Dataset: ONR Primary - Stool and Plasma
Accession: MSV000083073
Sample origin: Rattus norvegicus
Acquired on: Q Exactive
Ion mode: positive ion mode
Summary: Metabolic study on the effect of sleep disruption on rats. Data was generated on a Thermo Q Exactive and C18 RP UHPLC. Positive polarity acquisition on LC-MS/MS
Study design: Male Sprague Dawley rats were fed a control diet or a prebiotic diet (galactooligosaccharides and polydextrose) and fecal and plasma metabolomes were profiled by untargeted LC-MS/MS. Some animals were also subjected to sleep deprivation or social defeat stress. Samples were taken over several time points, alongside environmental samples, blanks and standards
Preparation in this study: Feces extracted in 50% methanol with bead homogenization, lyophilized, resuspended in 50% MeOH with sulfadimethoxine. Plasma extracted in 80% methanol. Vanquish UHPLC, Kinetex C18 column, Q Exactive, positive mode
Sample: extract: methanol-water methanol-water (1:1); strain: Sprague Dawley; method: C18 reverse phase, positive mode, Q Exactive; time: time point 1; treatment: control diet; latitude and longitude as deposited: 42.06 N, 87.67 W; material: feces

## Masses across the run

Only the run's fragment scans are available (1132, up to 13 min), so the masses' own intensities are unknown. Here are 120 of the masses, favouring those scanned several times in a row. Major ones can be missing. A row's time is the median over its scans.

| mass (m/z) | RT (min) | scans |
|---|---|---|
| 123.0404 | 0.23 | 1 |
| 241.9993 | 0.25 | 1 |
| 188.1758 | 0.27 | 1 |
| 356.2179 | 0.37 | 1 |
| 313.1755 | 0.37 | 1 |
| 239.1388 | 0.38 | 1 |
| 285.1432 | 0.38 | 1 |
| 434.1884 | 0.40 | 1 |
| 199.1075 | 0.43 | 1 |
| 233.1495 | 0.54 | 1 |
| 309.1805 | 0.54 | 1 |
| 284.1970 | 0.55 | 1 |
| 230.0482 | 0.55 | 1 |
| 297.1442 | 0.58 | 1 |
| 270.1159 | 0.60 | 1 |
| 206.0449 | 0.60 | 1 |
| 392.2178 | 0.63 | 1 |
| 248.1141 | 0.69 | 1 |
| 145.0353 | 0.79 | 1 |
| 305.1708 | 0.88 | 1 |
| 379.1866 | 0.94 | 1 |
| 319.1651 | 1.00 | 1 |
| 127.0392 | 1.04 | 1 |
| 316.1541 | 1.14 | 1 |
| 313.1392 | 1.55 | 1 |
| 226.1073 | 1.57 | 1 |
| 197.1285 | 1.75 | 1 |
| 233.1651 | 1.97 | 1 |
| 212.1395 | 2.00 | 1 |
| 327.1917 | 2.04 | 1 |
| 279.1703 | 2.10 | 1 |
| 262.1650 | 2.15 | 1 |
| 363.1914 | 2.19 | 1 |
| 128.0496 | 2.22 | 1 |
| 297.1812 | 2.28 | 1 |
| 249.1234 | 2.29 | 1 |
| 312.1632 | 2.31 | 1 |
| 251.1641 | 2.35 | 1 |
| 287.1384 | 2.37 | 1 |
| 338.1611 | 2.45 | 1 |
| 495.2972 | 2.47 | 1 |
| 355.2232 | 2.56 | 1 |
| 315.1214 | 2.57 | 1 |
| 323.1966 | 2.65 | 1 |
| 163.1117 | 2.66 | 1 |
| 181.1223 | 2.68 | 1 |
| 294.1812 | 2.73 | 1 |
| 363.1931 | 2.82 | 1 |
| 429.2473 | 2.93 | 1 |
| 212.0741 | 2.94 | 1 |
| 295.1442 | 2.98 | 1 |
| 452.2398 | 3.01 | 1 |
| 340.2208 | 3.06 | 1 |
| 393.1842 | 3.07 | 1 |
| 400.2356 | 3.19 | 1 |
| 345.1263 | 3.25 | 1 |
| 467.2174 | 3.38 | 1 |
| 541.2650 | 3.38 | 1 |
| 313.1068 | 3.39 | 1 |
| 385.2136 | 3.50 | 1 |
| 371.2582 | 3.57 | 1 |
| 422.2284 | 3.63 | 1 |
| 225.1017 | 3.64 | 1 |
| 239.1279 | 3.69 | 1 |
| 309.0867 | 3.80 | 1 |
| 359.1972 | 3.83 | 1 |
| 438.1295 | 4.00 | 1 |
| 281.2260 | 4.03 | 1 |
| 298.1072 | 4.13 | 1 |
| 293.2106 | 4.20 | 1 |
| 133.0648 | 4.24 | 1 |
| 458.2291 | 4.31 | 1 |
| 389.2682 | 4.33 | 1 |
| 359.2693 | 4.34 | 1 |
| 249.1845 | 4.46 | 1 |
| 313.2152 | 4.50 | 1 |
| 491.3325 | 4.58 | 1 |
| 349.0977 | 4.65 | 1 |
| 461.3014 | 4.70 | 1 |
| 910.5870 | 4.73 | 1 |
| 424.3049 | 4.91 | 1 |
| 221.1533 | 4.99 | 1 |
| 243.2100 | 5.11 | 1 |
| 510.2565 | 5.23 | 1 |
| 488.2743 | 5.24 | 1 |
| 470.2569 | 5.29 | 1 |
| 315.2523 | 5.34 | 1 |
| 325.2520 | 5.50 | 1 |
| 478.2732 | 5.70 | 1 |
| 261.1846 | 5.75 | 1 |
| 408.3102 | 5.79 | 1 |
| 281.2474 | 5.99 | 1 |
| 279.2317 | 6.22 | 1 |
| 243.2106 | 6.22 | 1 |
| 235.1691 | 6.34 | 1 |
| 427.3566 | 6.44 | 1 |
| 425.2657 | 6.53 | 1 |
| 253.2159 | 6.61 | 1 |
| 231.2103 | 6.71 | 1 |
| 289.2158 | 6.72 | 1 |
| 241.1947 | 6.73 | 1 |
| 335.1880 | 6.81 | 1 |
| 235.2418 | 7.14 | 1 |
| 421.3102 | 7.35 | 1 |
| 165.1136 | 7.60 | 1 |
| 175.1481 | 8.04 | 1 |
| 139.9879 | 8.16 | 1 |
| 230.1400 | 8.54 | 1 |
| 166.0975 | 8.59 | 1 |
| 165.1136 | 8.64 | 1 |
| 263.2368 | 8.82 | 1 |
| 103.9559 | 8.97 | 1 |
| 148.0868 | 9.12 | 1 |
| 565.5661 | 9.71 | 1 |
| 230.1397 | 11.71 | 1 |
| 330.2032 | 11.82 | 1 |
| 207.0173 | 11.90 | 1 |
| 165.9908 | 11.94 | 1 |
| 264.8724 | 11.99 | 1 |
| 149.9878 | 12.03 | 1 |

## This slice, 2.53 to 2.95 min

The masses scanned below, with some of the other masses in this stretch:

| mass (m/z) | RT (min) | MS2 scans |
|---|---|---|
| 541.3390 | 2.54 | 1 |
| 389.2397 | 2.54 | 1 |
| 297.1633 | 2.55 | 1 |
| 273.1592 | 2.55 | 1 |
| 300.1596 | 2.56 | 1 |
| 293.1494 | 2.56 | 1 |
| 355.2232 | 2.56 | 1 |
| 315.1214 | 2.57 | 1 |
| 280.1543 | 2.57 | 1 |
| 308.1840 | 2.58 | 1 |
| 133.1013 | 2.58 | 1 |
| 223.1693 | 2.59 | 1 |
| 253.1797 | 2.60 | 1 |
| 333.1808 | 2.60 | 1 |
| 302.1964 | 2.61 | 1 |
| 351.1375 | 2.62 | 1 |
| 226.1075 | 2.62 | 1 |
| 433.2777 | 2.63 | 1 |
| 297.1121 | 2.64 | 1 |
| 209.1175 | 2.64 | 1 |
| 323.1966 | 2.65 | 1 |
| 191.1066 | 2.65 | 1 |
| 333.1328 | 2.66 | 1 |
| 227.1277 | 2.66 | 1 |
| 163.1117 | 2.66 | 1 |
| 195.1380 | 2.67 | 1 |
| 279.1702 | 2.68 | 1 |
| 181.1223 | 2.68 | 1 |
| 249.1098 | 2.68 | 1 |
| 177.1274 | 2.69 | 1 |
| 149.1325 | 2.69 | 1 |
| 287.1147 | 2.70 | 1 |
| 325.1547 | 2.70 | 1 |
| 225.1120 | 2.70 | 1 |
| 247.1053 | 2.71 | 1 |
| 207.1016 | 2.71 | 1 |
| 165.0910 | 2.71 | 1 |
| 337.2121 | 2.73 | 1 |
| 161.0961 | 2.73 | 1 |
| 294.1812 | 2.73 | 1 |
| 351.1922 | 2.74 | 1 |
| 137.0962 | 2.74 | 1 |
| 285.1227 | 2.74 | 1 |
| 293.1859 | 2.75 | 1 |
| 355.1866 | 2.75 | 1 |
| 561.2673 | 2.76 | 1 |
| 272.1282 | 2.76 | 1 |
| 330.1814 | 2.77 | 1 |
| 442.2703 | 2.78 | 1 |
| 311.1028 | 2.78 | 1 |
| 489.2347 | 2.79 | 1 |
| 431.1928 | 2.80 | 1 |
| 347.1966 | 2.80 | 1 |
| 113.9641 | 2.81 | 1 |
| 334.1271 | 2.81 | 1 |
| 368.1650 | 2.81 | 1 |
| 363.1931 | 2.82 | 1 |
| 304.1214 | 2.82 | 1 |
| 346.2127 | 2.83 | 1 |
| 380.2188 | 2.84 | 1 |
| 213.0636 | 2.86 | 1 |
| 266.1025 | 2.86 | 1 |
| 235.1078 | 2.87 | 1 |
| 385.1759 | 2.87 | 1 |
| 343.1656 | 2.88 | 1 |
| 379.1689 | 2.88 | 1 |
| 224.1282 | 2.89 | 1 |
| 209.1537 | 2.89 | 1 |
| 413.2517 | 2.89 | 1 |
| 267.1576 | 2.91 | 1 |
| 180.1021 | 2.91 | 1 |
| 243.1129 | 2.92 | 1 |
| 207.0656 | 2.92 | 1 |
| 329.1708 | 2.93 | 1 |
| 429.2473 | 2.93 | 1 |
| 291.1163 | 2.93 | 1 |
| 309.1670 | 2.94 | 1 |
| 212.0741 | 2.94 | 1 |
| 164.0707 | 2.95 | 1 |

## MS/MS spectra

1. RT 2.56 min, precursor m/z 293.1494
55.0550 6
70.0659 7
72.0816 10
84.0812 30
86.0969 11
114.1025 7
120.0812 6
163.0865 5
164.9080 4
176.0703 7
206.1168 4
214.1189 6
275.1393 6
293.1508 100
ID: Tentative composition C15H21N2O4+. Estimated probability 0.83.
Annotated peaks:
  55.0550 C4H7+
  70.0659 C4H8N+
  72.0816 C4H10N+
  84.0812 C5H10N+
  86.0969 C5H12N+
  120.0812 C8H10N+ loss of C7H11NO4
  163.0865 C9H11N2O+ loss of C6H10O3
  176.0703 C10H10NO2+ loss of C5H11NO2
  275.1393 C15H19N2O3+ loss of H2O
  293.1508 C15H21N2O4+ precursor

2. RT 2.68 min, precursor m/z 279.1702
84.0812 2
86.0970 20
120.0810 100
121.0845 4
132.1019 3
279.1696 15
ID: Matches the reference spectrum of H-Phe-Leu-OH. Formula C15H22N2O3, ion [M+H]+, structure CC(C)CC(NC(=O)C(N)Cc1ccccc1)C(=O)O. The isomer Phenylalanylisoleucine (CCC(C)C(NC(=O)C(N)Cc1ccccc1)C(=O)O) fits about as well.
Annotated peaks:
  84.0812 C5H10N+ loss of C10H13NO3
  86.0970 C5H12N+ loss of C10H11NO3
  120.0810 C8H10N+ loss of C7H13NO3
  132.1019 C6H14NO2+ loss of C9H9NO
  279.1696 C15H23N2O3+ precursor

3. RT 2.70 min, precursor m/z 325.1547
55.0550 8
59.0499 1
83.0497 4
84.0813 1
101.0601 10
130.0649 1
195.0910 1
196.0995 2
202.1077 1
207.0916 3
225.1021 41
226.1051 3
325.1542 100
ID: Best formula C19H20N2O3 as [M+H]+; not identified further.
Annotated peaks:
  55.0550 C4H7+
  83.0497 C5H7O+
  101.0601 C5H9O2+
  207.0916 C14H11N2+ loss of C5H10O3
  225.1021 C14H13N2O+ loss of C5H8O2
  325.1542 C19H21N2O3+ precursor

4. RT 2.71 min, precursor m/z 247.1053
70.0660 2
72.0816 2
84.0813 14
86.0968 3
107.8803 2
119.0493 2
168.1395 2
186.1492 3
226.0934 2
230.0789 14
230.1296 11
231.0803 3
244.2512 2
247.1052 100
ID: Ion C11H16N2NaO3+, likely [M+Na]+ of C11H16N2O3; structure open. Another ion of the same compound would help confirm this. Estimated probability 0.80.
Annotated peaks:
  70.0660 C4H8N+ loss of C7H8NNaO3
  72.0816 C4H10N+ loss of C7H6NNaO3
  84.0813 C5H10N+ loss of C6H6NNaO3
  86.0968 C5H12N+ loss of C6H4NNaO3
  119.0493 C8H7O+ loss of C3H9N2NaO2
  230.0789 C11H13NNaO3+ loss of NH3
  247.1052 C11H16N2NaO3+ precursor

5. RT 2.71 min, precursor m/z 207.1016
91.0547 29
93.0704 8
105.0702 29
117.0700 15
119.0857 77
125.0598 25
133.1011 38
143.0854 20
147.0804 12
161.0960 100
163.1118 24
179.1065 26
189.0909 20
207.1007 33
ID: Level 3: related to the [M+H]+ ion of 2-Methyl-3-methoxy-4-phenylbutyric acid, COC(Cc1ccccc1)C(C)C(=O)O, with -H2 (-2.0157 Da). Formula C12H14O3, [M+H]+. The formula is firmer than the structure.
Annotated peaks:
  91.0547 C7H7+ loss of C5H8O3
  93.0704 C7H9+ loss of C5H6O3
  105.0702 C8H9+ loss of C4H6O3
  117.0700 C9H9+ loss of C3H6O3
  119.0857 C9H11+ loss of C3H4O3
  133.1011 C10H13+ loss of C2H2O3
  143.0854 C11H11+ loss of CH2O2 + H2O
  147.0804 C10H11O+ loss of C2H4O2
  161.0960 C11H13O+ loss of CH2O2
  163.1118 C11H15O+ loss of CO2
  179.1065 C11H15O2+ loss of CO
  189.0909 C12H13O2+ loss of H2O
  207.1007 C12H15O3+ precursor

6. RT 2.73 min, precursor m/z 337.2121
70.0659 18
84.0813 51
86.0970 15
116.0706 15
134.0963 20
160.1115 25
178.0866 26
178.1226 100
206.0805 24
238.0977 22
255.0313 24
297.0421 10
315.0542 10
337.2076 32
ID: Ion C18H29N2O4+, likely [M+H]+ of C18H28N2O4; structure open. A better scan would help confirm this. Estimated probability 0.77.
Annotated peaks:
  70.0659 C4H8N+
  84.0813 C5H10N+
  86.0970 C5H12N+
  116.0706 C5H10NO2+
  134.0963 C9H12N+
  160.1115 C11H14N+ loss of C7H15NO4
  178.0866 C10H12NO2+ loss of C8H17NO2
  178.1226 C11H16NO+ loss of C7H13NO3

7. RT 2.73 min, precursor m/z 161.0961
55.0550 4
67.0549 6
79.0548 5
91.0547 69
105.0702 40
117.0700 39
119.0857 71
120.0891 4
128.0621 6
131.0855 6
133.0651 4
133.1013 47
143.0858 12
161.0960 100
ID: The ion is C11H13O+. Estimated probability 1.00.
Annotated peaks:
  55.0550 C4H7+ loss of C7H6O
  67.0549 C5H7+ loss of C6H6O
  79.0548 C6H7+ loss of C5H6O
  91.0547 C7H7+ loss of C4H6O
  105.0702 C8H9+ loss of C3H4O
  117.0700 C9H9+ loss of C2H4O
  119.0857 C9H11+ loss of C2H2O
  131.0855 C10H11+ loss of CH2O
  133.0651 C9H9O+ loss of C2H4
  133.1013 C10H13+ loss of CO
  143.0858 C11H11+ loss of H2O
  161.0960 C11H13O+ precursor

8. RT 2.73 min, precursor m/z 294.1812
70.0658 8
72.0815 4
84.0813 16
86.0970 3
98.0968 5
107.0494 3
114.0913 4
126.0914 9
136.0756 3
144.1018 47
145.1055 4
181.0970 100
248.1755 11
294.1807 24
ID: Tentative composition C15H24N3O3+. Estimated probability 0.69.
Annotated peaks:
  70.0658 C4H8N+
  72.0815 C4H10N+
  84.0813 C5H10N+
  98.0968 C6H12N+ loss of C9H12N2O3
  114.0913 C6H12NO+ loss of C9H12N2O2
  126.0914 C7H12NO+ loss of C8H12N2O2
  144.1018 C7H14NO2+ loss of C8H10N2O
  181.0970 C9H13N2O2+ loss of C6H11NO
  248.1755 C14H22N3O+ loss of CH2O2
  294.1807 C15H24N3O3+ precursor

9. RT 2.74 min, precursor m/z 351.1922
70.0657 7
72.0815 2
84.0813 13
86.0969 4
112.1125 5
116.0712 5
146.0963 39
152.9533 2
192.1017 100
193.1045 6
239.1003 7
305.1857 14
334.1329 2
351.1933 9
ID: Ion C18H27N2O5+, likely [M+H]+ of C18H26N2O5; structure open. Estimated probability 0.86.
Possible structures for C18H26N2O5 [M+H]+ (probability):
  0.09 CC(C)CC(NC(=O)C(C)NC(Cc1ccccc1)C(=O)O)C(=O)O (in silico)
  0.03 CCC(C)C(NC(=O)C(C)NC(Cc1ccccc1)C(=O)O)C(=O)O (in silico)
  0.88 not listed
Annotated peaks:
  70.0657 C4H8N+
  84.0813 C5H10N+
  86.0969 C5H12N+
  112.1125 C7H14N+
  116.0712 C5H10NO2+
  146.0963 C10H12N+
  192.1017 C11H14NO2+ loss of C7H13NO3
  305.1857 C17H25N2O3+ loss of CH2O2
  351.1933 C18H27N2O5+ precursor

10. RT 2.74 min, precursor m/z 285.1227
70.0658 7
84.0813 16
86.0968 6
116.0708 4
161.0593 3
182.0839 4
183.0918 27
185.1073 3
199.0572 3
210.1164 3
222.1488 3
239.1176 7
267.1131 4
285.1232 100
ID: Tentative composition C16H17N2O3+. Estimated probability 0.83.
Annotated peaks:
  70.0658 C4H8N+
  84.0813 C5H10N+
  116.0708 C5H10NO2+ loss of C11H7NO
  161.0593 C10H9O2+ loss of C6H8N2O
  182.0839 C12H10N2+•
  183.0918 C12H11N2+ loss of C4H6O3
  185.1073 C12H13N2+ loss of C4H4O3
  210.1164 C14H14N2+•
  239.1176 C15H15N2O+ loss of CH2O2
  267.1131 C16H15N2O2+ loss of H2O
  285.1232 C16H17N2O3+ precursor

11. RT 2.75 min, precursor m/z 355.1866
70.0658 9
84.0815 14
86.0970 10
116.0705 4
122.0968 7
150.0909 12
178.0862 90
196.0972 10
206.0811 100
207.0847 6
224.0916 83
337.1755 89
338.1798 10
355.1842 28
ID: Tentative composition C17H27N2O6+. Estimated probability 0.54.
Annotated peaks:
  70.0658 C4H8N+
  84.0815 C5H10N+
  86.0970 C5H12N+
  116.0705 C5H10NO2+
  122.0968 C8H12N+
  150.0909 C9H12NO+
  178.0862 C10H12NO2+ loss of C7H15NO4
  196.0972 C10H14NO3+ loss of C7H13NO3
  206.0811 C11H12NO3+ loss of C6H15NO3
  224.0916 C11H14NO4+ loss of C6H13NO2
  337.1755 C17H25N2O5+ loss of H2O
  355.1842 C17H27N2O6+ precursor

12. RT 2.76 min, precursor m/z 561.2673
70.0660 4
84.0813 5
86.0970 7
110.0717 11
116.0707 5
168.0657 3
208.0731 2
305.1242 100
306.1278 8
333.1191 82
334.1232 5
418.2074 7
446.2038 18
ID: Fragments with one fitting formula: 116.0707 C5H10NO2+, 110.0717 C5H8N3+, 86.0970 C5H12N+.

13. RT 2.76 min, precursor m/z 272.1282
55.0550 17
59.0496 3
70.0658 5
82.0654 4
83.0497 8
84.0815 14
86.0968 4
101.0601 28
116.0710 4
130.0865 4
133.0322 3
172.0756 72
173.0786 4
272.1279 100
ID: The ion is C16H18NO3+. Estimated probability 1.00.
Annotated peaks:
  55.0550 C4H7+
  59.0496 C3H7O+
  70.0658 C4H8N+
  82.0654 C5H8N+ loss of C11H10O3
  83.0497 C5H7O+ loss of C11H11NO2
  84.0815 C5H10N+ loss of C11H8O3
  86.0968 C5H12N+ loss of C11H6O3
  101.0601 C5H9O2+ loss of C11H9NO
  116.0710 C5H10NO2+ loss of C11H8O
  130.0865 C6H12NO2+ loss of C10H6O
  172.0756 C11H10NO+ loss of C5H8O2
  272.1279 C16H18NO3+ precursor

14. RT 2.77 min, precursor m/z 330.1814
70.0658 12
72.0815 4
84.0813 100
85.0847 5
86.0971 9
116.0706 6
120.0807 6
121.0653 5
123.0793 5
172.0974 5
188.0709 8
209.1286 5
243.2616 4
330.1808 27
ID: Ranked ion formulas (unconfirmed): C18H24N3O3+ 0.78. The first would be C18H23N3O3 as [M+H]+. Under C18H24N3O3+: peaks explained: 209.1286 C11H17N2O2+, 188.0709 C11H10NO2+, 172.0974 C8H14NO3+, 121.0653 C8H9O+, 120.0807 C8H10N+, 116.0706 C5H10NO2+, 86.0971 C5H12N+, 84.0813 C5H10N+, 72.0815 C4H10N+, 70.0658 C4H8N+.

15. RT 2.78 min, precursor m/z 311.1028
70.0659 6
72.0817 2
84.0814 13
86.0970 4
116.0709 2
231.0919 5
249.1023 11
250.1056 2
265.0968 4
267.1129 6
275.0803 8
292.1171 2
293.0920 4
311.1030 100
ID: Mass differences fit H2O to 293.0920, CO2 to 267.1129. Fragments with one fitting formula: 116.0709 C5H10NO2+, 86.0970 C5H12N+, 84.0814 C5H10N+, 70.0659 C4H8N+.

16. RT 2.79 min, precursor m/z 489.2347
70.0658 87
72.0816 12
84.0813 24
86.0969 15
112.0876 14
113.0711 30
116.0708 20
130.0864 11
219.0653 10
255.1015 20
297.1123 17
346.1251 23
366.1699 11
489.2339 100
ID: Fragments with one fitting formula: 130.0864 C6H12NO2+, 116.0708 C5H10NO2+, 113.0711 C5H9N2O+, 86.0969 C5H12N+, 84.0813 C5H10N+, 72.0816 C4H10N+, 70.0658 C4H8N+.

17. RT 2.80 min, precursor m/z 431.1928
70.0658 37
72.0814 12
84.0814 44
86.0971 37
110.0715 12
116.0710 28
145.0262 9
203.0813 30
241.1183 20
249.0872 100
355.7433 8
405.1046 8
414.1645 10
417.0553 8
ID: Ranked ion formulas (unconfirmed): C21H27N4O6+ 0.64. The first would be C21H26N4O6 as [M+H]+. Under C21H27N4O6+: fragment formulas: 249.0872 C12H13N2O4+, 241.1183 C11H17N2O4+, 203.0813 C11H11N2O2+, 116.0710 C5H10NO2+, 110.0715 C5H8N3+, 86.0971 C5H12N+, 84.0814 C5H10N+, 72.0814 C4H10N+, 70.0658 C4H8N+.

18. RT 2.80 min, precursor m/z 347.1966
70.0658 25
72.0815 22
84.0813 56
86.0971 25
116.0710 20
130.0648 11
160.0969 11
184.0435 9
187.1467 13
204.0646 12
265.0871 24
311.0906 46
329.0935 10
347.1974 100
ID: The ion is C19H27N2O4+. Another ion of the same compound would help confirm this. Estimated probability 0.90.
Annotated peaks:
  70.0658 C4H8N+
  72.0815 C4H10N+
  84.0813 C5H10N+
  86.0971 C5H12N+
  116.0710 C5H10NO2+
  130.0648 C9H8N+
  160.0969 C7H14NO3+ loss of C12H13NO
  347.1974 C19H27N2O4+ precursor

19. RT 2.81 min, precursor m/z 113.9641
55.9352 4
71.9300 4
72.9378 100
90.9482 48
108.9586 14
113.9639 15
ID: Reads as iron adduct ion (FeC2H4NO+). Estimated probability 0.97.

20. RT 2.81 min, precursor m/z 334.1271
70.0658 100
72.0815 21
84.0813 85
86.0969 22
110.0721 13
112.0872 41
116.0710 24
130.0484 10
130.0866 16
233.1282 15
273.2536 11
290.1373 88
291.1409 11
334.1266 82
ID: Mass differences fit CO2 to 290.1373. Fragments with one fitting formula: 130.0866 C6H12NO2+, 116.0710 C5H10NO2+, 112.0872 C5H10N3+, 86.0969 C5H12N+, 84.0813 C5H10N+, 72.0815 C4H10N+, 70.0658 C4H8N+.

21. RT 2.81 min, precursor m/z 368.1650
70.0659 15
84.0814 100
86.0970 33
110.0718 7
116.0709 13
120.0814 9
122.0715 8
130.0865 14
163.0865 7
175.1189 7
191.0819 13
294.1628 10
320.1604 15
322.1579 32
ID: Ranked ion formulas (unconfirmed): C17H26N3O4S+ 0.20. Fragments with one fitting formula: 130.0865 C6H12NO2+, 122.0715 C6H8N3+, 120.0814 C8H10N+, 116.0709 C5H10NO2+, 86.0970 C5H12N+, 84.0814 C5H10N+, 70.0659 C4H8N+.

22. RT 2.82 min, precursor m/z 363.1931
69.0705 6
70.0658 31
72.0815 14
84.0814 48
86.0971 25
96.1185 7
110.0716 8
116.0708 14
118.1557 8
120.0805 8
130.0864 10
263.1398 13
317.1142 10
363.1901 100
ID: Fragments with one fitting formula: 130.0864 C6H12NO2+, 120.0805 C8H10N+, 116.0708 C5H10NO2+, 110.0716 C5H8N3+, 86.0971 C5H12N+, 84.0814 C5H10N+, 72.0815 C4H10N+, 70.0658 C4H8N+, 69.0705 C5H9+.

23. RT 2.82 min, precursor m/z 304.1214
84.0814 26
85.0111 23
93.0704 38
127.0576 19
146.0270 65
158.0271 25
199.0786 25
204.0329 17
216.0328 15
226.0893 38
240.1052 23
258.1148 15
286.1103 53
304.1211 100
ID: Ion C13H22NO5S+, likely [M+H]+ of C13H21NO5S; structure open. Estimated probability 0.81.
Annotated peaks:
  84.0814 C5H10N+
  85.0111 C4H5S+
  93.0704 C7H9+
  127.0576 C7H11S+ loss of C6H11NO5
  146.0270 C5H8NO2S+ loss of C8H14O3
  158.0271 C6H8NO2S+ loss of C7H14O3
  199.0786 C10H15O2S+ loss of C3H7NO3
  204.0329 C7H10NO4S+ loss of C6H12O
  216.0328 C8H10NO4S+ loss of C5H12O
  226.0893 C11H16NO2S+ loss of C2H6O3
  240.1052 C12H18NO2S+ loss of CH2O2 + H2O
  286.1103 C13H20NO4S+ loss of H2O
  304.1211 C13H22NO5S+ precursor

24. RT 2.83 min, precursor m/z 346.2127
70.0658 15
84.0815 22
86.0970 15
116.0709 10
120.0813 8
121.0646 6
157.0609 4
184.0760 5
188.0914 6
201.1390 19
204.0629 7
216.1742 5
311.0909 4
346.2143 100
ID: Tentative composition C19H28N3O3+. Another ion of the same compound would help confirm this. Estimated probability 0.86.
Annotated peaks:
  70.0658 C4H8N+
  84.0815 C5H10N+
  86.0970 C5H12N+
  116.0709 C5H10NO2+
  120.0813 C8H10N+
  121.0646 C8H9O+
  157.0609 C6H9N2O3+ loss of C13H19N
  184.0760 C12H10NO+ loss of C7H18N2O2
  201.1390 C13H17N2+ loss of C6H11NO3
  216.1742 C15H22N+ loss of C4H6N2O3
  346.2143 C19H28N3O3+ precursor

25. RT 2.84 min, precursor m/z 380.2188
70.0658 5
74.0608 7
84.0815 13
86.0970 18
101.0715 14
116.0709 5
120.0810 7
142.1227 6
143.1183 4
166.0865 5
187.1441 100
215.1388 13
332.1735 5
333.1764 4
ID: Ion C19H30N3O5+, likely [M+H]+ of C19H29N3O5; structure open. Estimated probability 0.98.
Possible structures for C19H29N3O5 [M+H]+ (probability):
  0.44 Thr-Ile-Phe, CCC(C)C(NC(=O)C(N)C(C)O)C(=O)NC(Cc1ccccc1)C(=O)O
  0.07 Thr-Leu-Phe, CC(C)CC(NC(=O)C(N)C(C)O)C(=O)NC(Cc1ccccc1)C(=O)O
  0.49 not listed
Annotated peaks:
  70.0658 C4H8N+
  74.0608 C3H8NO+
  84.0815 C5H10N+
  86.0970 C5H12N+
  101.0715 C4H9N2O+
  116.0709 C5H10NO2+
  120.0810 C8H10N+
  142.1227 C8H16NO+
  143.1183 C7H15N2O+
  166.0865 C9H12NO2+
  187.1441 C9H19N2O2+ loss of C10H11NO3
  215.1388 C10H19N2O3+ loss of C9H11NO2

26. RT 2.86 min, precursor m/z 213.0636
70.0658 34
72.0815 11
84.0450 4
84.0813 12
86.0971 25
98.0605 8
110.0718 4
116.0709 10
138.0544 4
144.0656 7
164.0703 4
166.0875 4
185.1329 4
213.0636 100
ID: Tentative composition C10H10N2NaO2+. Another ion of the same compound would help confirm this.

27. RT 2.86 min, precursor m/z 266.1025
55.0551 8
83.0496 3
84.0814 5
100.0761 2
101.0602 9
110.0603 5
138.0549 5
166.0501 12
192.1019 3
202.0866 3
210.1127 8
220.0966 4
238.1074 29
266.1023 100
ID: The ion is C13H16NO5+. Estimated probability 0.92.
Annotated peaks:
  55.0551 C4H7+
  83.0496 C5H7O+ loss of C8H9NO4
  84.0814 C5H10N+ loss of C8H6O5
  100.0761 C5H10NO+ loss of C8H6O4
  101.0602 C5H9O2+ loss of C8H7NO3
  110.0603 C6H8NO+ loss of C7H8O4
  138.0549 C7H8NO2+ loss of C6H8O3
  166.0501 C8H8NO3+ loss of C5H8O2
  192.1019 C11H14NO2+ loss of C2H2O3
  202.0866 C12H12NO2+ loss of CH2O2 + H2O
  210.1127 C11H16NO3+ loss of C2O2
  220.0966 C12H14NO3+ loss of CH2O2
  238.1074 C12H16NO4+ loss of CO
  266.1023 C13H16NO5+ precursor

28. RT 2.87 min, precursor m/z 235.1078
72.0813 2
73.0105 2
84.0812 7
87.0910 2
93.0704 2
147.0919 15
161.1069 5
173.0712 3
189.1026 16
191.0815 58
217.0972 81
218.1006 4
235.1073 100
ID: Tentatively 4-(2-hydroxyethyl)-6,7-dimethyl-1H-quinoxaline-2,3-dione, Cc1cc2[nH]c(=O)c(=O)n(CCO)c2cc1C (C12H14N2O3, [M+H]+). Estimated probability 0.56.
Possible structures for C12H14N2O3 [M+H]+ (probability):
  0.56 4-(2-hydroxyethyl)-6,7-dimethyl-1H-quinoxaline-2,3-dione, Cc1cc2[nH]c(=O)c(=O)n(CCO)c2cc1C
  0.44 not listed
Annotated peaks:
  84.0812 C5H10N+ loss of C7H5NO3
  147.0919 C9H11N2+ loss of C3H4O3
  161.1069 C10H13N2+ loss of C2H2O3
  173.0712 C10H9N2O+ loss of C2H6O2
  189.1026 C11H13N2O+ loss of CH2O2
  191.0815 C10H11N2O2+ loss of C2H4O
  217.0972 C12H13N2O2+ loss of H2O
  235.1073 C12H15N2O3+ precursor

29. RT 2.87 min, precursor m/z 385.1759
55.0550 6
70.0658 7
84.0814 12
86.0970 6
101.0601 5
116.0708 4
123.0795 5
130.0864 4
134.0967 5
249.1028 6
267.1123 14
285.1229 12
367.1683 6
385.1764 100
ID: Fragments with one fitting formula: 134.0967 C9H12N+, 130.0864 C6H12NO2+, 116.0708 C5H10NO2+, 101.0601 C5H9O2+, 86.0970 C5H12N+, 84.0814 C5H10N+, 70.0658 C4H8N+, 55.0550 C4H7+.

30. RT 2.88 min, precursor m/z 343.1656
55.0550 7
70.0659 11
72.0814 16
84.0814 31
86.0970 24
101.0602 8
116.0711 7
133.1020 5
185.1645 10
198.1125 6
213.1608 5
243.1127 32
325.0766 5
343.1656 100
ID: Ranked ion formulas (unconfirmed): C19H23N2O4+ 0.57. The first would be C19H22N2O4 as [M+H]+. Under C19H23N2O4+: assigned product ions: 243.1127 C14H15N2O2+, 198.1125 C10H16NO3+, 133.1020 C10H13+, 116.0711 C5H10NO2+, 101.0602 C5H9O2+, 86.0970 C5H12N+, 84.0814 C5H10N+, 72.0814 C4H10N+, 70.0659 C4H8N+, 55.0550 C4H7+.

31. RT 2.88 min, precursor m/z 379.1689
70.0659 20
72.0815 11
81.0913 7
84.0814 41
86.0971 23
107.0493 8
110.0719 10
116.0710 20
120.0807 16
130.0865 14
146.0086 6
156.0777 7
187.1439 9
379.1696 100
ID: Fragments with one fitting formula: 130.0865 C6H12NO2+, 120.0807 C8H10N+, 116.0710 C5H10NO2+, 107.0493 C7H7O+, 86.0971 C5H12N+, 84.0814 C5H10N+, 72.0815 C4H10N+, 70.0659 C4H8N+.

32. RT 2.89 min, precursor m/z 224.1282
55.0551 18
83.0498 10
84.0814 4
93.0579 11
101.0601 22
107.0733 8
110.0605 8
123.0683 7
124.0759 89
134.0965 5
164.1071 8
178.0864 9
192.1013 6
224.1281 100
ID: The ion is C12H18NO3+. Estimated probability 1.00.
Annotated peaks:
  55.0551 C4H7+ loss of C8H11NO3
  83.0498 C5H7O+ loss of C7H11NO2
  84.0814 C5H10N+ loss of C7H8O3
  93.0579 C6H7N+•
  101.0601 C5H9O2+ loss of C7H9NO
  110.0605 C6H8NO+ loss of C6H10O2
  124.0759 C7H10NO+ loss of C5H8O2
  134.0965 C9H12N+ loss of C3H6O3
  164.1071 C10H14NO+ loss of C2H4O2
  178.0864 C10H12NO2+ loss of C2H6O
  192.1013 C11H14NO2+ loss of CH4O
  224.1281 C12H18NO3+ precursor

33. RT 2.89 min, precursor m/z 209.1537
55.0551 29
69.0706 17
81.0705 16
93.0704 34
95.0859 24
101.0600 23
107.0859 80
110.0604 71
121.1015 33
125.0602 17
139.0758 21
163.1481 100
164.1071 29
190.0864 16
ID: Mass differences fit CH2O2 to 163.1481. Fragments with one fitting formula: 164.1071 C10H14NO+, 163.1481 C12H19+, 139.0758 C8H11O2+, 125.0602 C7H9O2+, 121.1015 C9H13+, 107.0859 C8H11+, 101.0600 C5H9O2+, 95.0859 C7H11+, 93.0704 C7H9+, 81.0705 C6H9+, 69.0706 C5H9+.

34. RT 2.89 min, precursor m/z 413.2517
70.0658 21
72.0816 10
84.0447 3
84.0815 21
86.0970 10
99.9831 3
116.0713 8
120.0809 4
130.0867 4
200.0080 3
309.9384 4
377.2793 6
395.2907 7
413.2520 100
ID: Fragments with one fitting formula: 130.0867 C6H12NO2+, 120.0809 C8H10N+, 116.0713 C5H10NO2+, 86.0970 C5H12N+, 84.0815 C5H10N+, 84.0447 C4H6NO+, 72.0816 C4H10N+, 70.0658 C4H8N+.

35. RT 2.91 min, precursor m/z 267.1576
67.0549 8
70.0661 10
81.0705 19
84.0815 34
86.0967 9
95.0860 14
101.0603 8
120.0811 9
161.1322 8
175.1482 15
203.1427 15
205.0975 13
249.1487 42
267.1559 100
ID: Mass differences fit H2O to 249.1487, CH2O2 + H2O to 203.1427. Fragments with one fitting formula: 161.1322 C12H17+, 120.0811 C8H10N+, 101.0603 C5H9O2+, 95.0860 C7H11+, 86.0967 C5H12N+, 84.0815 C5H10N+, 81.0705 C6H9+, 67.0549 C5H7+.

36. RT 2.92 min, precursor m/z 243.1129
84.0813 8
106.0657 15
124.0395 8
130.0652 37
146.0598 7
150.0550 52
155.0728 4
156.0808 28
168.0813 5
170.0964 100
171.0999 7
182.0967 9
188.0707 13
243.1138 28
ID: Tentative composition C14H15N2O2+. Estimated probability 0.53.
Possible structures for C14H14N2O2 [M+H]+ (probability):
  0.13 C=CC1NC(C(=O)O)Cc2c1[nH]c1ccccc21 (in silico)
  0.87 not listed
Annotated peaks:
  84.0813 C5H10N+ loss of C9H5NO2
  106.0657 C7H8N+ loss of C7H7NO2
  124.0395 C6H6NO2+ loss of C8H9N
  130.0652 C9H8N+ loss of C5H7NO2
  146.0598 C9H8NO+ loss of C5H7NO
  150.0550 C8H8NO2+ loss of C6H7N
  156.0808 C11H10N+ loss of C3H5NO2
  168.0813 C12H10N+ loss of C2H5NO2
  170.0964 C12H12N+ loss of C2H3NO2
  182.0967 C13H12N+ loss of CH3NO2
  188.0707 C11H10NO2+ loss of C3H5N
  243.1138 C14H15N2O2+ precursor

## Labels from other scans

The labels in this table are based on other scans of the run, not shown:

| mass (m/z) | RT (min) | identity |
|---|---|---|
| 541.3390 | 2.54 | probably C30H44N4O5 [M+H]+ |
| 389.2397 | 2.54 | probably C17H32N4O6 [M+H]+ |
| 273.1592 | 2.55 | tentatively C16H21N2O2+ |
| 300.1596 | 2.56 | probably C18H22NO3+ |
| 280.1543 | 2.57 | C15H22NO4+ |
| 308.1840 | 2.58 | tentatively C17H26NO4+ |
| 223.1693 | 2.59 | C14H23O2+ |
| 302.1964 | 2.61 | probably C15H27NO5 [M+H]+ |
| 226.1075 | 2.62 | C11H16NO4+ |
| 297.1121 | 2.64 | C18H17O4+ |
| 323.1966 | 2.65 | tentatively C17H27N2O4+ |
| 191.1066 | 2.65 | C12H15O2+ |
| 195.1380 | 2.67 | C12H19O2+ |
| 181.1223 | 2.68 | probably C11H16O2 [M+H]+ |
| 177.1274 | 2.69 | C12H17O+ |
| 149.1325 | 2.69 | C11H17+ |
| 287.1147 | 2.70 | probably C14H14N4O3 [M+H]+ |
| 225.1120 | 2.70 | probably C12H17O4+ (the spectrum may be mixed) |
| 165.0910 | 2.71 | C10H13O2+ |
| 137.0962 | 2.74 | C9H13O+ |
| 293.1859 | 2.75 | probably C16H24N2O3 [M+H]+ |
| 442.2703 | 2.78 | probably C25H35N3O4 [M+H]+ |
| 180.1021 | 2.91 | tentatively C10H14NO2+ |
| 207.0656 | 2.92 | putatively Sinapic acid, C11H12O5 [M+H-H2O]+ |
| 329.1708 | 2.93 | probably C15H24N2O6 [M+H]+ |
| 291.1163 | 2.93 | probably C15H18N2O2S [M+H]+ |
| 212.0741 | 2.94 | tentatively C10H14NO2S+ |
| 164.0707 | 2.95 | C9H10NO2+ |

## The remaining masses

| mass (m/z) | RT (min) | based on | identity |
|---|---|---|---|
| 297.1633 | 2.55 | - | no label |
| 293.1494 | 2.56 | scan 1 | tentatively C15H21N2O4+ |
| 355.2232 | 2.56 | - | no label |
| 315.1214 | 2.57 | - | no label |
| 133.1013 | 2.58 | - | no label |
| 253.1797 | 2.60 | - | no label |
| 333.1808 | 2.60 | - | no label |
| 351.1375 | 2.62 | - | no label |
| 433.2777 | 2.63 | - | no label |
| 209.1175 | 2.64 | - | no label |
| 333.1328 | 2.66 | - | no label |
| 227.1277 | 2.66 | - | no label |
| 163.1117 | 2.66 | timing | probably [M+H-H2O]+ of the molecule that gives 181.1223 (C11H16O2) |
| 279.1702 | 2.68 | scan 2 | putatively H-Phe-Leu-OH or an isomer, C15H22N2O3 [M+H]+ |
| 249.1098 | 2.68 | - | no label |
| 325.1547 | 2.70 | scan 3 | probably C19H20N2O3 [M+H]+ |
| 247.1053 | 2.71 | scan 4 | probably C11H16N2O3 [M+Na]+ |
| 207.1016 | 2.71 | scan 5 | probably C12H14O3 [M+H]+ |
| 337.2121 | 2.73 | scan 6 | probably C18H28N2O4 [M+H]+ |
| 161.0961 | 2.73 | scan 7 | C11H13O+ |
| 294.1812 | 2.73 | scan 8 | tentatively C15H24N3O3+ |
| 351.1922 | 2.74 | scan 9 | probably C18H26N2O5 [M+H]+ |
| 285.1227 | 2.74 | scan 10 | tentatively C16H17N2O3+ |
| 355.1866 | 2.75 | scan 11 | tentatively C17H27N2O6+ |
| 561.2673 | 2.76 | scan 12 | no label |
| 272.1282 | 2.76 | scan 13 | C16H18NO3+ |
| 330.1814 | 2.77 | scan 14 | no label |
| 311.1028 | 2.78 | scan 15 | no label |
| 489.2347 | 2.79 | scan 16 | no label |
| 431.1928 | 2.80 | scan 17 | no label |
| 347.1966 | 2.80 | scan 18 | probably C19H27N2O4+ |
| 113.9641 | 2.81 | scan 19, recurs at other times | probably an iron adduct ion (perhaps background, or a peak's tail) |
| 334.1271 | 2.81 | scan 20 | no label |
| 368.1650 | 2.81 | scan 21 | no label |
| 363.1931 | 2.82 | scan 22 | no label |
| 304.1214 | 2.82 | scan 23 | probably C13H21NO5S [M+H]+ |
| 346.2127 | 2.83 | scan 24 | tentatively C19H28N3O3+ |
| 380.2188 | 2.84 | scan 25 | probably C19H29N3O5 [M+H]+ |
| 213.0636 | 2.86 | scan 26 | tentatively C10H10N2NaO2+ |
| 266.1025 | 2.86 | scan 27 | C13H16NO5+ |
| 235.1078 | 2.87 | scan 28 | tentatively 4-(2-hydroxyethyl)-6,7-dimethyl-1H-quinoxaline-2,3-dione, C12H14N2O3 [M+H]+ |
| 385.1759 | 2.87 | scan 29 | no label |
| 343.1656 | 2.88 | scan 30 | no label |
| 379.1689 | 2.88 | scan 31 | no label |
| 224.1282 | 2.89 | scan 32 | C12H18NO3+ |
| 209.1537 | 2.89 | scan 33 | no label |
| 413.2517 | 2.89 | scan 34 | no label |
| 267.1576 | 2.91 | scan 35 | no label |
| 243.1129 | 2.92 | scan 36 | tentatively C14H15N2O2+ |
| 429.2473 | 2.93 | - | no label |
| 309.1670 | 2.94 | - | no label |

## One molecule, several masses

- At 2.68 min, 2 masses probably come from one molecule, C11H16O2: 181.1223 [M+H]+ and 163.1117 [M+H-H2O]+.